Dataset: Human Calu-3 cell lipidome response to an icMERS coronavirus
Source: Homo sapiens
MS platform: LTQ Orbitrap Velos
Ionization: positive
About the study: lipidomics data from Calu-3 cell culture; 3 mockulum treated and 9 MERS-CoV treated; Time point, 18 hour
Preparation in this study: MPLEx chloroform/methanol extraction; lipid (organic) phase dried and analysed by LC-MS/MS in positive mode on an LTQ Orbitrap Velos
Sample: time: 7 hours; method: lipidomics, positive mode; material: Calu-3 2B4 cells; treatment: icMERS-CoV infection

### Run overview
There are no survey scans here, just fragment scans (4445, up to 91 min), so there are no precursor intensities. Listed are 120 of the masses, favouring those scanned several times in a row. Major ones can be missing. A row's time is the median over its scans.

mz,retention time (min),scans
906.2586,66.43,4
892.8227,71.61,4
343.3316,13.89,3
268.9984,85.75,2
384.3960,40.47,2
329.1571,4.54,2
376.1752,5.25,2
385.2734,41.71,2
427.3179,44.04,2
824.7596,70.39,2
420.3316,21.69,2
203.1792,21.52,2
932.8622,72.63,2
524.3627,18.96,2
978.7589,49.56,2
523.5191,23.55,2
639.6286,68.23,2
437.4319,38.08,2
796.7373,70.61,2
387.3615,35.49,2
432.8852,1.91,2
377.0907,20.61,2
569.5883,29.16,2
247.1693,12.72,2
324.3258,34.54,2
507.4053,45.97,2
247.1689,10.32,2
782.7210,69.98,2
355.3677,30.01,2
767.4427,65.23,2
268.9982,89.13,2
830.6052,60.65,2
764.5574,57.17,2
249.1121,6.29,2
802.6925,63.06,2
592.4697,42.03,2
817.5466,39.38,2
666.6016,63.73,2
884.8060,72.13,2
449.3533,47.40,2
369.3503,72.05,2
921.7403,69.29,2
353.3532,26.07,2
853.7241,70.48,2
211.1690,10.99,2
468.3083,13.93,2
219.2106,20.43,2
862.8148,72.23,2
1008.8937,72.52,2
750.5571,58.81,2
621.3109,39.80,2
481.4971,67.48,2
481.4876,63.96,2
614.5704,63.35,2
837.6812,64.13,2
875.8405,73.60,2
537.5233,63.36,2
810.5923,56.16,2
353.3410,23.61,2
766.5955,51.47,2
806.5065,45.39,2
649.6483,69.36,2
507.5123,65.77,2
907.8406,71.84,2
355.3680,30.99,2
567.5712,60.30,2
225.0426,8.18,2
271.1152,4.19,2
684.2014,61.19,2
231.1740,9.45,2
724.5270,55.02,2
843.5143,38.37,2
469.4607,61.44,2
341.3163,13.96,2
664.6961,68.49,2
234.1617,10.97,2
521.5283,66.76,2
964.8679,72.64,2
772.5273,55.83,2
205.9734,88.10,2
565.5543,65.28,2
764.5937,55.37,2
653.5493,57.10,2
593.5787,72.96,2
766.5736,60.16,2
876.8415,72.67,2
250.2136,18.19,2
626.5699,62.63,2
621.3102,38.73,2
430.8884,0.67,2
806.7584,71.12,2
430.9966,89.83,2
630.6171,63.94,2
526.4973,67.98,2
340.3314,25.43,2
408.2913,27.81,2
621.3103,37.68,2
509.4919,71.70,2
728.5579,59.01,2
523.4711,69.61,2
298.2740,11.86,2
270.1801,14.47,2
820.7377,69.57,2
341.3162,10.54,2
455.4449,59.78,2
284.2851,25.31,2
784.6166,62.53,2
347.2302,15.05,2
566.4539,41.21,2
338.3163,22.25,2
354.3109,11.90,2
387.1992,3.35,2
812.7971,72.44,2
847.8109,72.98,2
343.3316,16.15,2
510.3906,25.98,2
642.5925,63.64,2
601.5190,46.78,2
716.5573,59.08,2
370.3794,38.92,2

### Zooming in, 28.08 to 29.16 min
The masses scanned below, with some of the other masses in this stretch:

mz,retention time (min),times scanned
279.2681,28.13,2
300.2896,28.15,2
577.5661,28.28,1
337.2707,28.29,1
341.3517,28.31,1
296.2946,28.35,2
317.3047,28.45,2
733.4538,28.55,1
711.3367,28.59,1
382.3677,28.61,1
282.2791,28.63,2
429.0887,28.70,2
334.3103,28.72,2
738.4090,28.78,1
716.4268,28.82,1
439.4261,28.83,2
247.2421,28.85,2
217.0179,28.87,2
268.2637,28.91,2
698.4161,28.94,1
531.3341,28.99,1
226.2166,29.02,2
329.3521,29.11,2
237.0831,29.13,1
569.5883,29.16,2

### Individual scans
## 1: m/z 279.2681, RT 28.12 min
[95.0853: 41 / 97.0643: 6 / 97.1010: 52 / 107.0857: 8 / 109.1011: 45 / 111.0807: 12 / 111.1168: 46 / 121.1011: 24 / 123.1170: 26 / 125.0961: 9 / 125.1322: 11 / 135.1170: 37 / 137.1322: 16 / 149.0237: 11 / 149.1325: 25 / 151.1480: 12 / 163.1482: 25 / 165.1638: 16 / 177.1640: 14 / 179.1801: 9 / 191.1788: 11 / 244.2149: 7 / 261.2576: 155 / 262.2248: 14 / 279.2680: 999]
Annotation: A weak lead: FA 19:1, C19H36O2, [M+H-H2O]+.
Fragment ions:
  95.0853 C7H11+
  97.0643 C6H9O+
  97.1010 C7H13+
  107.0857 C8H11+
  109.1011 C8H13+
  111.0807 C7H11O+
  111.1168 C8H15+
  121.1011 C9H13+
  123.1170 C9H15+
  125.0961 C8H13O+
  125.1322 C9H17+
  135.1170 C10H15+
  137.1322 C10H17+
  149.1325 C11H17+
  151.1480 C11H19+
  163.1482 C12H19+
  165.1638 C12H21+
  177.1640 C13H21+
  179.1801 C13H23+
  191.1788 C14H23+ (loss of C5H12O)
  261.2576 C19H33+ (loss of H2O)
  279.2680 C19H35O+ precursor

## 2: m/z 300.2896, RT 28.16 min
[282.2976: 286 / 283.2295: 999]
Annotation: Best ion formula, uncertain: C18H38NO2+. Some main peaks are unassigned, so the spectrum may be mixed.

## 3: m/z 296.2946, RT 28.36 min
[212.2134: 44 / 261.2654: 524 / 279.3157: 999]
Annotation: The ion is C19H38NO+. A better scan would help confirm this. Some main peaks are unassigned, so the spectrum may be mixed.

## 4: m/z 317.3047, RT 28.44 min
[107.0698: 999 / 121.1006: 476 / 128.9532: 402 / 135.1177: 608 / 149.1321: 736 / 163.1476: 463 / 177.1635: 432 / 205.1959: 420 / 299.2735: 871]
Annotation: The ion is C19H41O3+. A better scan would help confirm this.
Fragment ions:
  107.0698 C4H11O3+
  121.1006 C9H13+
  135.1177 C10H15+
  149.1321 C11H17+
  163.1476 C12H19+

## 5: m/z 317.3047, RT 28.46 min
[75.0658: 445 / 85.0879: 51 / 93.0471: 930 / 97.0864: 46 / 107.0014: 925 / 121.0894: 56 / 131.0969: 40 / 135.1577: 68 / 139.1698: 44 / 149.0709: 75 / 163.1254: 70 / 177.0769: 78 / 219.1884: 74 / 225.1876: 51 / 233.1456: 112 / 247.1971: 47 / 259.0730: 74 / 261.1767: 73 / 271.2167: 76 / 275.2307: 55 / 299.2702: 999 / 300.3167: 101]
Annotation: Best ion formula, uncertain: C19H41O3+. Some main peaks are unassigned, so the spectrum may be mixed.

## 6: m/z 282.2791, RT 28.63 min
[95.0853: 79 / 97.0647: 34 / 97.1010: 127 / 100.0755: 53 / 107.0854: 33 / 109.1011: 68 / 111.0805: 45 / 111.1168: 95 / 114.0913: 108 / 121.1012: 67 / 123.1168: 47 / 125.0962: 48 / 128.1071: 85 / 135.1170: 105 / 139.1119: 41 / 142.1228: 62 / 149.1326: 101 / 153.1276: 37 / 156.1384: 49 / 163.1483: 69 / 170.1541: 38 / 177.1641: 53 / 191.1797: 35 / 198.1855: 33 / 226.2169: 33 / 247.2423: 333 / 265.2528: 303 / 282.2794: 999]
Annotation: A weak lead: FA 18:1 amide, C18H35NO, [M+H]+.
Fragment ions:
  95.0853 C7H11+
  97.0647 C6H9O+
  97.1010 C7H13+
  100.0755 C5H10NO+
  107.0854 C8H11+
  109.1011 C8H13+
  111.0805 C7H11O+
  111.1168 C8H15+
  114.0913 C6H12NO+
  121.1012 C9H13+
  123.1168 C9H15+
  125.0962 C8H13O+
  128.1071 C7H14NO+
  135.1170 C10H15+
  139.1119 C9H15O+
  142.1228 C8H16NO+
  149.1326 C11H17+
  153.1276 C10H17O+
  156.1384 C9H18NO+
  170.1541 C10H20NO+
  198.1855 C12H24NO+ (loss of C6H12)
  226.2169 C14H28NO+ (loss of C4H8)
  247.2423 C18H31+ (loss of H2O + NH3)
  265.2528 C18H33O+ (loss of NH3)
  282.2794 C18H36NO+ precursor

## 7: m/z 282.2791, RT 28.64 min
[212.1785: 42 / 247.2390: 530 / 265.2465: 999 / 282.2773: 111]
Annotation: The ion is C18H36NO+. Some main peaks are unassigned, so the spectrum may be mixed.

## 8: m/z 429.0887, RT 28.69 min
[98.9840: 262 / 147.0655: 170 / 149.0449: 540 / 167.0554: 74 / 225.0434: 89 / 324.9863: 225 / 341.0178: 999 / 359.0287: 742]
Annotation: Likely siloxane background ion.

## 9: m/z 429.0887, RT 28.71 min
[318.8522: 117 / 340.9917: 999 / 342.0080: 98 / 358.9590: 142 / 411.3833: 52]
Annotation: Likely siloxane background ion. A better scan would help confirm this.

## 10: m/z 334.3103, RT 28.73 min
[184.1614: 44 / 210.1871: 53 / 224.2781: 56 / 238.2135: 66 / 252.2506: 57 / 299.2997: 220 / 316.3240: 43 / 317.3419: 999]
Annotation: The ion is C22H40NO+. A better scan would help confirm this. Some main peaks are unassigned, so the spectrum may be mixed.

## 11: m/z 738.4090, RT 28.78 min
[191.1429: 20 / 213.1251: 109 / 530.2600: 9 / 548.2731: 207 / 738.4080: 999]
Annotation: Candidate ion formulas, none certain: C35H66NO11P2+, score 0.15.

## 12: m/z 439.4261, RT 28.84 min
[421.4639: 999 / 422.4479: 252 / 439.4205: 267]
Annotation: The ion is C27H55N2O2+. A better scan would help confirm this. Some main peaks are unassigned, so the spectrum may be mixed.

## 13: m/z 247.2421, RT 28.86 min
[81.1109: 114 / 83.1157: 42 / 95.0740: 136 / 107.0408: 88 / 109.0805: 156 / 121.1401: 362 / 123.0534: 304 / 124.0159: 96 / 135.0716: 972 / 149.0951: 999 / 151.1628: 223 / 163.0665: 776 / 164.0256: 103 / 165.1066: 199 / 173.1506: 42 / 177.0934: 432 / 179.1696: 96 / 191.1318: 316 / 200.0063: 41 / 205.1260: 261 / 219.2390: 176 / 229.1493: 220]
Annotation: The ion is C18H31+. A better scan would help confirm this. Some main peaks are unassigned, so the spectrum may be mixed.

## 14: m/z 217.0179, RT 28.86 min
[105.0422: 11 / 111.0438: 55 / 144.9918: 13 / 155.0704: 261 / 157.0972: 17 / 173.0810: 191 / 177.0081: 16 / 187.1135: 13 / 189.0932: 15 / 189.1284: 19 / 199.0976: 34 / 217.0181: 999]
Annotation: Not annotated.

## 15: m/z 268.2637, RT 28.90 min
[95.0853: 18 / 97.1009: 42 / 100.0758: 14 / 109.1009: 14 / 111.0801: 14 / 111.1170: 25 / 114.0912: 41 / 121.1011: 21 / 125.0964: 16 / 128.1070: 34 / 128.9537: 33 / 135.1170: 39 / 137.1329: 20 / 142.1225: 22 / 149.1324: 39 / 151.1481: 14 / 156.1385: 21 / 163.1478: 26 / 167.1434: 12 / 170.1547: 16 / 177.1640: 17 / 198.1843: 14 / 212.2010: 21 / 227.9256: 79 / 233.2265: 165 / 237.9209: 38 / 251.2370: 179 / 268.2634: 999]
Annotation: Probably FA 17:1 amide, C17H33NO, as [M+H]+.
Fragment ions:
  95.0853 C7H11+
  97.1009 C7H13+
  100.0758 C5H10NO+
  109.1009 C8H13+
  111.0801 C7H11O+
  111.1170 C8H15+
  114.0912 C6H12NO+
  121.1011 C9H13+
  125.0964 C8H13O+
  128.1070 C7H14NO+
  135.1170 C10H15+
  137.1329 C10H17+
  142.1225 C8H16NO+
  151.1481 C11H19+
  156.1385 C9H18NO+
  167.1434 C11H19O+
  170.1547 C10H20NO+ (loss of C7H14)
  198.1843 C12H24NO+ (loss of C5H10)
  212.2010 C13H26NO+ (loss of C4H8)
  233.2265 C17H29+ (loss of H2O + NH3)
  251.2370 C17H31O+ (loss of NH3)
  268.2634 C17H34NO+ precursor

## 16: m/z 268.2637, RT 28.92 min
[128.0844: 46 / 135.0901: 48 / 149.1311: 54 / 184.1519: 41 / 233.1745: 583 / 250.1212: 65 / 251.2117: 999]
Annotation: Best ion formula, uncertain: C17H34NO+. A better scan would help confirm this. Some main peaks are unassigned, so the spectrum may be mixed.

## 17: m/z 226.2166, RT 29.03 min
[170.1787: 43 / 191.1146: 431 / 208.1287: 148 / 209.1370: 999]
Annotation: The ion is C14H28NO+. A better scan would help confirm this. Some main peaks are unassigned, so the spectrum may be mixed.

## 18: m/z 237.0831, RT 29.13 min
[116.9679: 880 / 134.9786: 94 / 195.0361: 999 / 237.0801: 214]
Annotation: Likely inorganic or metal-containing ion.

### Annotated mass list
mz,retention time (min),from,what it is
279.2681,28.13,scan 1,"tentatively FA 19:1, C19H36O2 [M+H-H2O]+"
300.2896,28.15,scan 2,tentatively C18H38NO2+ (the spectrum may be mixed)
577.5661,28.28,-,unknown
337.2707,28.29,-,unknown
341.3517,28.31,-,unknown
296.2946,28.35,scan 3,probably C19H38NO+ (the spectrum may be mixed)
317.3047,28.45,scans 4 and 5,probably C19H41O3+
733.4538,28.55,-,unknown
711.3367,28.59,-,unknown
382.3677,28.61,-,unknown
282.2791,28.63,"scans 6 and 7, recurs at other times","tentatively FA 18:1 amide, C18H35NO [M+H]+, usually a lab contaminant (perhaps background, or a peak's tail)"
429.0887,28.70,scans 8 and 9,probably a siloxane background ion
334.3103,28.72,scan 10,probably C22H40NO+ (the spectrum may be mixed)
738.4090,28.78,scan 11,unknown
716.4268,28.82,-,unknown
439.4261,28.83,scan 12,probably C27H55N2O2+ (the spectrum may be mixed)
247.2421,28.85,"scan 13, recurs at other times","probably C18H31+ (the spectrum may be mixed) (perhaps background, or a peak's tail)"
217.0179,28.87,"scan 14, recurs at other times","unknown (perhaps background, or a peak's tail)"
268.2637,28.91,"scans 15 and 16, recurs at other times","likely FA 17:1 amide, C17H33NO [M+H]+, usually a lab contaminant (perhaps background, or a peak's tail)"
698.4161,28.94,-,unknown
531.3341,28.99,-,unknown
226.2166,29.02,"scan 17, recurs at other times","probably C14H28NO+ (the spectrum may be mixed) (perhaps background, or a peak's tail)"
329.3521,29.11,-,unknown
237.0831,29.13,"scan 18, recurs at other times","probably an inorganic or metal-containing ion (perhaps background, or a peak's tail)"
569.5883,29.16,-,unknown